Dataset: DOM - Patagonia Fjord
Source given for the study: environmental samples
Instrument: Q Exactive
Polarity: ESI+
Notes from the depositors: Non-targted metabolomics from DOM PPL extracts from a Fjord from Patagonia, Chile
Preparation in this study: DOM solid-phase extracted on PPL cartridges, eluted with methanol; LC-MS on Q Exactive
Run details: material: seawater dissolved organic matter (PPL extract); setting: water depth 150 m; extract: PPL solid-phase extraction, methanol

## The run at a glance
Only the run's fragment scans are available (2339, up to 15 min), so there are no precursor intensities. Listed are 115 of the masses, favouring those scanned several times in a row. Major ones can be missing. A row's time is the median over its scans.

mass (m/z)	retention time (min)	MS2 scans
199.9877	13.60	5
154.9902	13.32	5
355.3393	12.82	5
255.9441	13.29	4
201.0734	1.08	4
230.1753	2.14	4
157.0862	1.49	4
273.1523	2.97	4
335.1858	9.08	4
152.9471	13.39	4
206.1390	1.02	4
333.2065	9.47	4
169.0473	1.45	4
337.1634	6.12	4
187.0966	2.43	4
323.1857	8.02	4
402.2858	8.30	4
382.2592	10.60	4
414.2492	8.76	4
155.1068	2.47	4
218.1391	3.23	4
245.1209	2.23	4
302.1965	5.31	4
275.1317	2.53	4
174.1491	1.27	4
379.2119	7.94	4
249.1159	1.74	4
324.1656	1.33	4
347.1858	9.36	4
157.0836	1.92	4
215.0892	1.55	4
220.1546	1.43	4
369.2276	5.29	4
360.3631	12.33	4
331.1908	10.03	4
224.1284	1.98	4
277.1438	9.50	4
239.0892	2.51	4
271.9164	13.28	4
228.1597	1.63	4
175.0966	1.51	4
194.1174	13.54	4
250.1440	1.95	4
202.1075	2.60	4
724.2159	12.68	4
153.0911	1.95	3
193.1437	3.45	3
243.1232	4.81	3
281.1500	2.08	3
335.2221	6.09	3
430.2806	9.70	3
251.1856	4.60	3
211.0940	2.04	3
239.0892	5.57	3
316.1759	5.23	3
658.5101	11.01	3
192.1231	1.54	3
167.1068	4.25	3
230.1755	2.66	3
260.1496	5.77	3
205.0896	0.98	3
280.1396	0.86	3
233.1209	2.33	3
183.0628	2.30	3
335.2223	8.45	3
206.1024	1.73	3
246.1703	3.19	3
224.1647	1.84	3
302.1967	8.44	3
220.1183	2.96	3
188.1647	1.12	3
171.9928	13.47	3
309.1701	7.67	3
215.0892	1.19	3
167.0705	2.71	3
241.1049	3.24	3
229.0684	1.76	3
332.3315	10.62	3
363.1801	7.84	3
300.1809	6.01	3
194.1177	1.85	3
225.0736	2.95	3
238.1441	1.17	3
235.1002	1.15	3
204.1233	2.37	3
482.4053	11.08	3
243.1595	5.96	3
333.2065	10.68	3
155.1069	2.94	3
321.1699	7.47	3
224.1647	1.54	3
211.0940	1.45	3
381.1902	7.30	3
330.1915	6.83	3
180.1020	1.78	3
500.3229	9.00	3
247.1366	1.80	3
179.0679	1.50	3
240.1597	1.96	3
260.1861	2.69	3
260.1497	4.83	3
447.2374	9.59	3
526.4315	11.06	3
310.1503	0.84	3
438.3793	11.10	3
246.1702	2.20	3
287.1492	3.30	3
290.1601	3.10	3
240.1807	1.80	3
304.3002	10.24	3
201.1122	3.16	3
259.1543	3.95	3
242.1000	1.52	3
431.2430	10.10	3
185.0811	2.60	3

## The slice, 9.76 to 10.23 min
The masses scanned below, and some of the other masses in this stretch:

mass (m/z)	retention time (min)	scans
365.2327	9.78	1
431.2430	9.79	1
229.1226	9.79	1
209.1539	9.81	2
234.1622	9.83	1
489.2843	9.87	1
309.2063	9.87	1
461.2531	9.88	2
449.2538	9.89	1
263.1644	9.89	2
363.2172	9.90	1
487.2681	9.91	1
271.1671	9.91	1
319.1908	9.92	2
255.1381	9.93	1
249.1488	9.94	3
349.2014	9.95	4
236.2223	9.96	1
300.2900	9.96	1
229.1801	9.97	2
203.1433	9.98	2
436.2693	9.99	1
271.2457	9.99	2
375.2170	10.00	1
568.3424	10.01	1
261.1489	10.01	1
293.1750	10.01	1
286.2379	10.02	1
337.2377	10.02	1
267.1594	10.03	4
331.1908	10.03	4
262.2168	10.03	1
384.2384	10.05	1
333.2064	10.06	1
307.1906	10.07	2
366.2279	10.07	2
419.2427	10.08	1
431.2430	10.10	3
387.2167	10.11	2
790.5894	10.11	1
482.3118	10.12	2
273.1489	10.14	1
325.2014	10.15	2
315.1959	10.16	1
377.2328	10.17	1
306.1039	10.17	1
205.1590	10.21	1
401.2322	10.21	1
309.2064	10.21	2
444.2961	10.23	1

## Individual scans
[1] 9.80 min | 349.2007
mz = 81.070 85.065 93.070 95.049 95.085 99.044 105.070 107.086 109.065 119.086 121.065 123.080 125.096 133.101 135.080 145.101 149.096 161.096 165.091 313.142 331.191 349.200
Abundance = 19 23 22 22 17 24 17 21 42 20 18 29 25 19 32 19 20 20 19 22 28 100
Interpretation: The ion is C20H29O5+.
Annotated peaks: 81.070 = C6H9+; 85.065 = C5H9O+; 93.070 = C7H9+; 95.049 = C6H7O+; 95.085 = C7H11+; 99.044 = C5H7O2+; 105.070 = C8H9+; 107.086 = C8H11+; 109.065 = C7H9O+; 119.086 = C9H11+; 125.096 = C8H13O+; 161.096 = C11H13O+ loss of C9H16O4; 331.191 = C20H27O4+ loss of H2O; 349.200 = precursor

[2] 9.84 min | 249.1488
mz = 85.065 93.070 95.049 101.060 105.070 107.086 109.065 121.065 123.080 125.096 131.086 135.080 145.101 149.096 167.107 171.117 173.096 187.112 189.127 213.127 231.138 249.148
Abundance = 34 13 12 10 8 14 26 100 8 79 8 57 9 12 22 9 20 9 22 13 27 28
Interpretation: The ion is C15H21O3+.
Annotated peaks: 85.065 = C5H9O+ loss of C10H12O2; 93.070 = C7H9+ loss of C8H12O3; 95.049 = C6H7O+ loss of C9H14O2; 101.060 = C5H9O2+ loss of C10H12O; 105.070 = C8H9+ loss of C7H12O3; 107.086 = C8H11+ loss of C7H10O3; 109.065 = C7H9O+ loss of C8H12O2; 125.096 = C8H13O+ loss of C7H8O2; 131.086 = C10H11+ loss of C5H10O3; 167.107 = C10H15O2+ loss of C5H6O; 171.117 = C13H15+ loss of C2H6O3; 173.096 = C12H13O+ loss of C3H8O2; 187.112 = C13H15O+ loss of C2H6O2; 189.127 = C13H17O+ loss of C2H4O2; 213.127 = C15H17O+ loss of 2 H2O; 231.138 = C15H19O2+ loss of H2O; 249.148 = precursor

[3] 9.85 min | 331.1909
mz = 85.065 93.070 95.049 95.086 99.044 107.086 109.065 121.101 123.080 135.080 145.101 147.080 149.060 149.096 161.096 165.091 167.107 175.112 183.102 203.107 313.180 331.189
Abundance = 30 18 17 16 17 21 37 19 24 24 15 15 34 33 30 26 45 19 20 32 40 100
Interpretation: The ion is C20H27O4+.
Annotated peaks: 85.065 = C5H9O+; 93.070 = C7H9+; 95.049 = C6H7O+; 95.086 = C7H11+; 99.044 = C5H7O2+; 107.086 = C8H11+; 109.065 = C7H9O+; 147.080 = C10H11O+ loss of C10H16O3; 149.060 = C9H9O2+ loss of C11H18O2; 161.096 = C11H13O+ loss of C9H14O3; 167.107 = C10H15O2+ loss of C10H12O2; 175.112 = C12H15O+ loss of C8H12O3; 183.102 = C10H15O3+ loss of C10H12O; 203.107 = C13H15O2+ loss of C7H12O2; 313.180 = C20H25O3+ loss of H2O; 331.189 = precursor

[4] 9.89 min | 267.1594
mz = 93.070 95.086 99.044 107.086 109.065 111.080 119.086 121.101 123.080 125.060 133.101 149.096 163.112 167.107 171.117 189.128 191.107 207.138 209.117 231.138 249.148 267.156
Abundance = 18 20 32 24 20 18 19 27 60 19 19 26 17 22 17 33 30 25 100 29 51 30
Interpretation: The ion is C15H23O4+.
Annotated peaks: 93.070 = C7H9+ loss of C8H14O4; 95.086 = C7H11+ loss of C8H12O4; 99.044 = C5H7O2+ loss of C10H16O2; 107.086 = C8H11+ loss of C7H12O4; 109.065 = C7H9O+ loss of C8H14O3; 111.080 = C7H11O+ loss of C8H12O3; 119.086 = C9H11+ loss of C6H12O4; 163.112 = C11H15O+ loss of C4H8O3; 167.107 = C10H15O2+ loss of C5H8O2; 171.117 = C13H15+; 189.128 = C13H17O+ loss of C2H6O3; 191.107 = C12H15O2+ loss of C3H8O2; 207.138 = C13H19O2+ loss of C2H4O2; 209.117 = C12H17O3+ loss of C3H6O; 231.138 = C15H19O2+ loss of 2 H2O; 249.148 = C15H21O3+ loss of H2O

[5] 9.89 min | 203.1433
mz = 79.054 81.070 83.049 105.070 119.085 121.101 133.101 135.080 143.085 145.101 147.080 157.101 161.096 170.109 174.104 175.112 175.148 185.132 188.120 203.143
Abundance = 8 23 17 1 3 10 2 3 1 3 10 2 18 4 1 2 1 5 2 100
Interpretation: The ion is C14H19O+.
Annotated peaks: 79.054 = C6H7+ loss of C8H12O; 81.070 = C6H9+ loss of C8H10O; 83.049 = C5H7O+ loss of C9H12; 105.070 = C8H9+ loss of C6H10O; 119.085 = C9H11+ loss of C5H8O; 143.085 = C11H11+ loss of C3H8O; 147.080 = C10H11O+ loss of C4H8; 157.101 = C12H13+ loss of C2H6O; 161.096 = C11H13O+ loss of C3H6; 170.109 = C13H14+•; 175.112 = C12H15O+ loss of C2H4; 175.148 = C13H19+ loss of CO; 185.132 = C14H17+ loss of H2O; 203.143 = precursor

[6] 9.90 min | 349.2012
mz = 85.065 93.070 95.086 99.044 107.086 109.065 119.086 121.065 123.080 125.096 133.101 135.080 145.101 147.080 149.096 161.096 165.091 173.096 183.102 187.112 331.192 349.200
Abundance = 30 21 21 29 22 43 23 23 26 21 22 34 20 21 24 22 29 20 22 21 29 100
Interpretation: The ion is C20H29O5+.
Annotated peaks: 85.065 = C5H9O+; 93.070 = C7H9+; 95.086 = C7H11+; 99.044 = C5H7O2+; 107.086 = C8H11+; 109.065 = C7H9O+; 119.086 = C9H11+; 125.096 = C8H13O+; 147.080 = C10H11O+; 161.096 = C11H13O+ loss of C9H16O4; 173.096 = C12H13O+ loss of C8H16O4; 183.102 = C10H15O3+ loss of C10H14O2; 187.112 = C13H15O+ loss of C7H14O4; 349.200 = precursor

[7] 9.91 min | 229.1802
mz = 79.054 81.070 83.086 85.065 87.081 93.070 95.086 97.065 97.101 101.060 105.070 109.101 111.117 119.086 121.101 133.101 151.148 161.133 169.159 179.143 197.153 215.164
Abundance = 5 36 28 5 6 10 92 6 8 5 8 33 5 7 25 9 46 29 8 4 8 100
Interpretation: Ion C13H25O3+, likely [M+H]+ of C13H24O3; structure open. Likely class: Fatty Acyls.
Annotated peaks: 79.054 = C6H7+; 81.070 = C6H9+ loss of C7H16O3; 83.086 = C6H11+ loss of C7H14O3; 85.065 = C5H9O+ loss of C8H16O2; 87.081 = C5H11O+ loss of C8H14O2; 93.070 = C7H9+; 95.086 = C7H11+ loss of C6H14O3; 97.065 = C6H9O+ loss of C7H16O2; 97.101 = C7H13+ loss of C6H12O3; 101.060 = C5H9O2+ loss of C8H16O; 105.070 = C8H9+; 109.101 = C8H13+ loss of C5H12O3; 111.117 = C8H15+ loss of C5H10O3; 119.086 = C9H11+; 151.148 = C11H19+ loss of C2H6O3; 161.133 = C12H17+; 169.159 = C11H21O+ loss of C2H4O2; 179.143 = C12H19O+; 197.153 = C12H21O2+ loss of CH4O; 215.164 = C12H23O3+ loss of CH2

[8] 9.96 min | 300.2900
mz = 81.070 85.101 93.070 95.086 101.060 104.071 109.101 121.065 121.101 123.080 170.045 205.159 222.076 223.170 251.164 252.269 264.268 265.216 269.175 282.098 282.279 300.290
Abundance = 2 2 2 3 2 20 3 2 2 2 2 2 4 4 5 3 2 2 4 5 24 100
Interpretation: The ion is C18H38NO2+.
Annotated peaks: 81.070 = C6H9+; 85.101 = C6H13+; 93.070 = C7H9+; 95.086 = C7H11+; 101.060 = C5H9O2+ loss of C13H29N; 104.071 = C4H10NO2+ loss of C14H28; 109.101 = C8H13+; 252.269 = C17H34N+ loss of CH4O2; 264.268 = C18H34N+ loss of 2 H2O; 282.279 = C18H36NO+ loss of H2O; 300.290 = precursor

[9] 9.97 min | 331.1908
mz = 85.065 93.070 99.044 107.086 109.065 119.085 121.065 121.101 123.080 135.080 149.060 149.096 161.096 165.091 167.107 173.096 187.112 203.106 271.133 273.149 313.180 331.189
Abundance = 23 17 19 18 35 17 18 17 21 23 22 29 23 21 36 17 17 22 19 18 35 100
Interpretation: The ion is C20H27O4+.
Annotated peaks: 85.065 = C5H9O+; 93.070 = C7H9+; 99.044 = C5H7O2+; 107.086 = C8H11+; 109.065 = C7H9O+; 119.085 = C9H11+; 149.060 = C9H9O2+ loss of C11H18O2; 161.096 = C11H13O+ loss of C9H14O3; 167.107 = C10H15O2+ loss of C10H12O2; 173.096 = C12H13O+ loss of C8H14O3; 187.112 = C13H15O+ loss of C7H12O3; 203.106 = C13H15O2+ loss of C7H12O2; 271.133 = C17H19O3+ loss of C3H8O; 273.149 = C17H21O3+ loss of C3H6O; 313.180 = C20H25O3+ loss of H2O; 331.189 = precursor

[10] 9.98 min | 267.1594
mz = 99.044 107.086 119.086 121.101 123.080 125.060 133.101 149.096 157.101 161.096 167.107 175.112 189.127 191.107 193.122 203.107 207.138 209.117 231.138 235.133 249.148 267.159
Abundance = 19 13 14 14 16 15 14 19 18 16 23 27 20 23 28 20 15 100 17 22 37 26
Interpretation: The ion is C15H23O4+.
Annotated peaks: 99.044 = C5H7O2+ loss of C10H16O2; 107.086 = C8H11+ loss of C7H12O4; 119.086 = C9H11+ loss of C6H12O4; 157.101 = C12H13+; 161.096 = C11H13O+ loss of C4H10O3; 167.107 = C10H15O2+ loss of C5H8O2; 175.112 = C12H15O+ loss of C3H8O3; 189.127 = C13H17O+ loss of C2H6O3; 191.107 = C12H15O2+ loss of C3H8O2; 193.122 = C12H17O2+ loss of C3H6O2; 203.107 = C13H15O2+; 207.138 = C13H19O2+ loss of C2H4O2; 209.117 = C12H17O3+ loss of C3H6O; 231.138 = C15H19O2+ loss of 2 H2O; 235.133 = C14H19O3+ loss of CH4O; 249.148 = C15H21O3+ loss of H2O; 267.159 = precursor

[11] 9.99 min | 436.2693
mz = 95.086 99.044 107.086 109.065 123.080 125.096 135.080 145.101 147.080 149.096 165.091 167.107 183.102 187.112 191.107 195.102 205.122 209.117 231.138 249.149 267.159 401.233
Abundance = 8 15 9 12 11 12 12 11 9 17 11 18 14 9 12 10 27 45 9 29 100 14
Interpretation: Ion C24H38NO6+, likely [M+NH4]+ of C24H34O6; structure open.
Annotated peaks: 95.086 = C7H11+; 99.044 = C5H7O2+; 107.086 = C8H11+; 109.065 = C7H9O+; 125.096 = C8H13O+; 147.080 = C10H11O+; 167.107 = C10H15O2+; 183.102 = C10H15O3+; 187.112 = C13H15O+; 191.107 = C12H15O2+; 195.102 = C11H15O3+; 205.122 = C13H17O2+; 209.117 = C12H17O3+; 231.138 = C15H19O2+; 249.149 = C15H21O3+ loss of C9H17NO3; 267.159 = C15H23O4+ loss of C9H15NO2; 401.233 = C24H33O5+ loss of H2O + NH3

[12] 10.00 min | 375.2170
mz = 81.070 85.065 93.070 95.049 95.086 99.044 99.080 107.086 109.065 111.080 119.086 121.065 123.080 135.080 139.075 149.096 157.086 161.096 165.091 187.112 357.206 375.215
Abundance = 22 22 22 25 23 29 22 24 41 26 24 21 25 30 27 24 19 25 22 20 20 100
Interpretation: Formula only (level 4): ion C22H31O5+; adduct uncertain.
Annotated peaks: 81.070 = C6H9+; 85.065 = C5H9O+; 93.070 = C7H9+; 95.049 = C6H7O+; 95.086 = C7H11+; 99.044 = C5H7O2+; 99.080 = C6H11O+; 107.086 = C8H11+; 109.065 = C7H9O+; 111.080 = C7H11O+; 119.086 = C9H11+; 139.075 = C8H11O2+; 157.086 = C8H13O3+; 161.096 = C11H13O+; 187.112 = C13H15O+ loss of C9H16O4; 357.206 = C22H29O4+ loss of H2O; 375.215 = precursor

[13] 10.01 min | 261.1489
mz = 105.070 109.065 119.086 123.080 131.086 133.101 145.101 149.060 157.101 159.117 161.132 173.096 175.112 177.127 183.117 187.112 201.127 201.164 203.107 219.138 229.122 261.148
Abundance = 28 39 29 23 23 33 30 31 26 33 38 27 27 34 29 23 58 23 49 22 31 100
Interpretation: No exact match. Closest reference: artemisinin, CC1CCC2C(C)C(=O)OC3OC4(C)CCC1C32OO4 ([M+H-2H2O]+ 247.1329), shifted by +14.0157 (+CH2). Ion formula C16H21O3+. The link is tentative.
Annotated peaks: 105.070 = C8H9+ loss of C8H12O3; 109.065 = C7H9O+ loss of C9H12O2; 119.086 = C9H11+ loss of C7H10O3; 131.086 = C10H11+ loss of C6H10O3; 157.101 = C12H13+ loss of C4H8O3; 159.117 = C12H15+ loss of C4H6O3; 173.096 = C12H13O+ loss of C4H8O2; 175.112 = C12H15O+ loss of C4H6O2; 177.127 = C12H17O+ loss of C4H4O2; 183.117 = C14H15+ loss of C2H6O3; 187.112 = C13H15O+ loss of C3H6O2; 201.127 = C14H17O+ loss of C2H4O2; 203.107 = C13H15O2+ loss of C3H6O; 219.138 = C14H19O2+ loss of C2H2O; 229.122 = C15H17O2+ loss of CH4O; 261.148 = precursor

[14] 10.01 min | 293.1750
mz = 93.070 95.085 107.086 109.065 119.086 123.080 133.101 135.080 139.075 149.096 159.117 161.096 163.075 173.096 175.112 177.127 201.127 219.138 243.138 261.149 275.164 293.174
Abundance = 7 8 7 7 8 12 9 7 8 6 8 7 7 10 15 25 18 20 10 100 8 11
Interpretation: Ion C17H25O4+, likely [M+H]+ of C17H24O4; structure open.
Annotated peaks: 93.070 = C7H9+; 95.085 = C7H11+ loss of C10H14O4; 107.086 = C8H11+ loss of C9H14O4; 109.065 = C7H9O+ loss of C10H16O3; 119.086 = C9H11+ loss of C8H14O4; 139.075 = C8H11O2+ loss of C9H14O2; 159.117 = C12H15+ loss of C5H10O4; 161.096 = C11H13O+ loss of C6H12O3; 163.075 = C10H11O2+ loss of C7H14O2; 173.096 = C12H13O+ loss of C5H12O3; 175.112 = C12H15O+ loss of C5H10O3; 177.127 = C12H17O+ loss of C5H8O3; 201.127 = C14H17O+ loss of C3H8O3; 219.138 = C14H19O2+ loss of C3H6O2; 243.138 = C16H19O2+; 261.149 = C16H21O3+ loss of CH4O; 275.164 = C17H23O3+ loss of H2O; 293.174 = precursor

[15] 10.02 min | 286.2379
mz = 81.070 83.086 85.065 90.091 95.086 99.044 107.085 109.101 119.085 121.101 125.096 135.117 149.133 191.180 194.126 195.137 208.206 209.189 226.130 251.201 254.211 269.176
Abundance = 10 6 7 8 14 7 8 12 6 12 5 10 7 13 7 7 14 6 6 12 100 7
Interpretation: Ion C16H32NO3+, likely [M+H]+ of C16H31NO3; structure open.
Annotated peaks: 81.070 = C6H9+; 83.086 = C6H11+; 85.065 = C5H9O+; 90.091 = C4H12NO+ loss of C12H20O2; 95.086 = C7H11+ loss of C9H21NO3; 99.044 = C5H7O2+ loss of C11H25NO; 107.085 = C8H11+; 109.101 = C8H13+ loss of C8H19NO3; 119.085 = C9H11+; 125.096 = C8H13O+ loss of C8H19NO2; 135.117 = C10H15+; 149.133 = C11H17+; 191.180 = C14H23+; 208.206 = C14H26N+ loss of C2H6O3; 209.189 = C14H25O+ loss of C2H7NO2; 251.201 = C16H27O2+ loss of H2O + NH3; 254.211 = C15H28NO2+ loss of CH4O

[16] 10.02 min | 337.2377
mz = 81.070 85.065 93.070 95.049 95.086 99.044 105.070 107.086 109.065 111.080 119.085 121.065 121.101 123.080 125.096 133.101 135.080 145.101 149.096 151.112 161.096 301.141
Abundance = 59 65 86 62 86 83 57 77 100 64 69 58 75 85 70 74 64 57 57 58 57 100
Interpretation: The ion is C20H33O4+.
Annotated peaks: 81.070 = C6H9+; 85.065 = C5H9O+; 93.070 = C7H9+; 95.049 = C6H7O+; 95.086 = C7H11+; 99.044 = C5H7O2+; 105.070 = C8H9+; 107.086 = C8H11+; 109.065 = C7H9O+; 111.080 = C7H11O+; 119.085 = C9H11+; 125.096 = C8H13O+; 151.112 = C10H15O+ loss of C10H18O3; 161.096 = C11H13O+ loss of C9H20O3

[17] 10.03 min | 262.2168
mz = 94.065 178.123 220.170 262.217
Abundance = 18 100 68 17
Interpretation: Ion C17H28NO+, likely [M+H]+ of C17H27NO; structure open.
Annotated peaks: 94.065 = C6H8N+ loss of C11H20O; 178.123 = C11H16NO+ loss of C6H12; 220.170 = C14H22NO+ loss of C3H6; 262.217 = precursor
Chance of each structure for C17H27NO [M+H]+: N-[2,6-di(propan-2-yl)phenyl]pentanamide, CCCCC(=O)Nc1c(C(C)C)cccc1C(C)C: 0.28; N-[2,6-di(propan-2-yl)phenyl]-3-methylbutanamide, CC(C)CC(=O)Nc1c(C(C)C)cccc1C(C)C: 0.04; not listed: 0.68

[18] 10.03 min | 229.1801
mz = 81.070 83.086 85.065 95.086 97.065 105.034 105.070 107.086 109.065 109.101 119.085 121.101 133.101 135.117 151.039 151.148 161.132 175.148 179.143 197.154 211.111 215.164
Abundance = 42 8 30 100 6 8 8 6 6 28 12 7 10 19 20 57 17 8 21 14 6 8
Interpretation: Ion C13H25O3+, likely [M+H]+ of C13H24O3; structure open.
Annotated peaks: 81.070 = C6H9+ loss of C7H16O3; 83.086 = C6H11+ loss of C7H14O3; 85.065 = C5H9O+ loss of C8H16O2; 95.086 = C7H11+ loss of C6H14O3; 97.065 = C6H9O+ loss of C7H16O2; 105.070 = C8H9+; 107.086 = C8H11+; 109.065 = C7H9O+; 109.101 = C8H13+ loss of C5H12O3; 119.085 = C9H11+; 135.117 = C10H15+; 151.148 = C11H19+ loss of C2H6O3; 161.132 = C12H17+; 175.148 = C13H19+ loss of 3 H2O; 179.143 = C12H19O+; 197.154 = C12H21O2+ loss of CH4O; 215.164 = C12H23O3+ loss of CH2

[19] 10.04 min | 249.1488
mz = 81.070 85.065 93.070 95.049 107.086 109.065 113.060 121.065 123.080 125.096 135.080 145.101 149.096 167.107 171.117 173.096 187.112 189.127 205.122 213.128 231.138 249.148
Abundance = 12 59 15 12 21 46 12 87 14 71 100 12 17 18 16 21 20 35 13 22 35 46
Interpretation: The ion is C15H21O3+.
Annotated peaks: 81.070 = C6H9+ loss of C9H12O3; 85.065 = C5H9O+ loss of C10H12O2; 93.070 = C7H9+ loss of C8H12O3; 95.049 = C6H7O+ loss of C9H14O2; 107.086 = C8H11+ loss of C7H10O3; 109.065 = C7H9O+ loss of C8H12O2; 113.060 = C6H9O2+ loss of C9H12O; 125.096 = C8H13O+ loss of C7H8O2; 167.107 = C10H15O2+ loss of C5H6O; 171.117 = C13H15+ loss of C2H6O3; 173.096 = C12H13O+ loss of C3H8O2; 187.112 = C13H15O+ loss of C2H6O2; 189.127 = C13H17O+ loss of C2H4O2; 205.122 = C13H17O2+ loss of C2H4O; 213.128 = C15H17O+ loss of 2 H2O; 231.138 = C15H19O2+ loss of H2O; 249.148 = precursor

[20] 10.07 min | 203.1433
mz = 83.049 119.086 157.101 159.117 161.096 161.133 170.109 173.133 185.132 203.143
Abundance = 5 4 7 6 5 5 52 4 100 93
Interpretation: The ion is C14H19O+.
Annotated peaks: 83.049 = C5H7O+ loss of C9H12; 119.086 = C9H11+ loss of C5H8O; 157.101 = C12H13+ loss of C2H6O; 159.117 = C12H15+ loss of C2H4O; 161.096 = C11H13O+ loss of C3H6; 161.133 = C12H17+ loss of C2H2O; 170.109 = C13H14+•; 173.133 = C13H17+ loss of CH2O; 185.132 = C14H17+ loss of H2O; 203.143 = precursor

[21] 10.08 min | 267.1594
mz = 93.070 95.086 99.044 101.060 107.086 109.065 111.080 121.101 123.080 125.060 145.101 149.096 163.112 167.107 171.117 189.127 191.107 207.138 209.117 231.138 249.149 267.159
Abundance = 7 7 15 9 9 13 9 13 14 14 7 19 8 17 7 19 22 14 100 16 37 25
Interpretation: The ion is C15H23O4+.
Annotated peaks: 93.070 = C7H9+ loss of C8H14O4; 95.086 = C7H11+ loss of C8H12O4; 99.044 = C5H7O2+ loss of C10H16O2; 101.060 = C5H9O2+ loss of C10H14O2; 107.086 = C8H11+ loss of C7H12O4; 109.065 = C7H9O+ loss of C8H14O3; 111.080 = C7H11O+ loss of C8H12O3; 163.112 = C11H15O+ loss of C4H8O3; 167.107 = C10H15O2+ loss of C5H8O2; 171.117 = C13H15+; 189.127 = C13H17O+ loss of C2H6O3; 191.107 = C12H15O2+ loss of C3H8O2; 207.138 = C13H19O2+ loss of C2H4O2; 209.117 = C12H17O3+ loss of C3H6O; 231.138 = C15H19O2+ loss of 2 H2O; 249.149 = C15H21O3+ loss of H2O; 267.159 = precursor

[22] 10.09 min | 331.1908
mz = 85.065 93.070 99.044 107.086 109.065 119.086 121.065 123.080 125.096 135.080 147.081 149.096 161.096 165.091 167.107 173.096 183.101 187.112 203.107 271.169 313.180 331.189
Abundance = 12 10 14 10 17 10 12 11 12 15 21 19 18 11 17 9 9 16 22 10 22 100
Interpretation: The ion is C20H27O4+.
Annotated peaks: 85.065 = C5H9O+; 93.070 = C7H9+; 99.044 = C5H7O2+; 107.086 = C8H11+; 109.065 = C7H9O+; 119.086 = C9H11+; 125.096 = C8H13O+; 147.081 = C10H11O+ loss of C10H16O3; 161.096 = C11H13O+ loss of C9H14O3; 167.107 = C10H15O2+ loss of C10H12O2; 173.096 = C12H13O+ loss of C8H14O3; 183.101 = C10H15O3+ loss of C10H12O; 187.112 = C13H15O+ loss of C7H12O3; 203.107 = C13H15O2+ loss of C7H12O2; 271.169 = C18H23O2+ loss of C2H4O2; 313.180 = C20H25O3+ loss of H2O; 331.189 = precursor

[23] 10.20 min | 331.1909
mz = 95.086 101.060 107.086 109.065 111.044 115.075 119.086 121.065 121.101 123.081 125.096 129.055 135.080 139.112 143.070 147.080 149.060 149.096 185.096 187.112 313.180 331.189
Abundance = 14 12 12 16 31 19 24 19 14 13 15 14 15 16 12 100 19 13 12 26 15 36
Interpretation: The ion is C20H27O4+.
Annotated peaks: 95.086 = C7H11+; 101.060 = C5H9O2+; 107.086 = C8H11+; 109.065 = C7H9O+; 111.044 = C6H7O2+; 115.075 = C6H11O2+; 119.086 = C9H11+; 125.096 = C8H13O+; 129.055 = C6H9O3+; 139.112 = C9H15O+ loss of C11H12O3; 143.070 = C7H11O3+ loss of C13H16O; 147.080 = C10H11O+ loss of C10H16O3; 149.060 = C9H9O2+ loss of C11H18O2; 185.096 = C13H13O+ loss of C7H14O3; 187.112 = C13H15O+ loss of C7H12O3; 313.180 = C20H25O3+ loss of H2O; 331.189 = precursor

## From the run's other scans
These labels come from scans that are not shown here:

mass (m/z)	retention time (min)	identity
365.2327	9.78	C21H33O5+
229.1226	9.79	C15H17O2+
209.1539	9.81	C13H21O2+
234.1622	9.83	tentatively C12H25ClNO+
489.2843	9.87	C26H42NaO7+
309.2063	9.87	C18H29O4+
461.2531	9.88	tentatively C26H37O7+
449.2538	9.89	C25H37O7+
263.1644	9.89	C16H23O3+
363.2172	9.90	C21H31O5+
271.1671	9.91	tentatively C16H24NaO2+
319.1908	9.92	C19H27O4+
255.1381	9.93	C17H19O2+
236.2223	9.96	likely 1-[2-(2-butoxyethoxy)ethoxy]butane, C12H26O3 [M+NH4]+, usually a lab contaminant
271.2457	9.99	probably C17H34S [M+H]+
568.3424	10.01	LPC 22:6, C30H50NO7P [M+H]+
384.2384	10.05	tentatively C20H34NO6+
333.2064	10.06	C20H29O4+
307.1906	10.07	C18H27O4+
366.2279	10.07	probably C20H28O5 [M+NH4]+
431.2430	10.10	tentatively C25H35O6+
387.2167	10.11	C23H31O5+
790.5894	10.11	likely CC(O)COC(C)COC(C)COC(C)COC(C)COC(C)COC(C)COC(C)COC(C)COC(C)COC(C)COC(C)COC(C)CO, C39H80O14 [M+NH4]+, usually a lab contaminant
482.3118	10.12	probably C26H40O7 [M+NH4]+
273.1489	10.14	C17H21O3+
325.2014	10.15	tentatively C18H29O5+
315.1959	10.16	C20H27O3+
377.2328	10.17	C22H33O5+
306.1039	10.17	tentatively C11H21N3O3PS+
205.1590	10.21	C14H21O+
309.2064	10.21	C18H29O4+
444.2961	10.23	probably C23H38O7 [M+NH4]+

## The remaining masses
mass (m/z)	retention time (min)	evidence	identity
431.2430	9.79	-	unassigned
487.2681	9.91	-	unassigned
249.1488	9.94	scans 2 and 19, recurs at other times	C15H21O3+ (perhaps background, or a peak's tail)
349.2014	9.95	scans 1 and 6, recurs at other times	C20H29O5+ (perhaps background, or a peak's tail)
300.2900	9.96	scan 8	C18H38NO2+
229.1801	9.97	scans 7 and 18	probably C13H24O3 [M+H]+
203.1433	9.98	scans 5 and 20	C14H19O+
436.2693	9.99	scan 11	probably C24H34O6 [M+NH4]+
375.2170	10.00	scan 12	C22H31O5+
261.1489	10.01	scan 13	C16H21O3+
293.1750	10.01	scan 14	probably C17H24O4 [M+H]+
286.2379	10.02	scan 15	probably C16H31NO3 [M+H]+
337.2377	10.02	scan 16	C20H33O4+
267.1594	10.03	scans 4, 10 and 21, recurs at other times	C15H23O4+ (perhaps background, or a peak's tail)
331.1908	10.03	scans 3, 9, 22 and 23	C20H27O4+
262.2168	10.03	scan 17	probably C17H27NO [M+H]+
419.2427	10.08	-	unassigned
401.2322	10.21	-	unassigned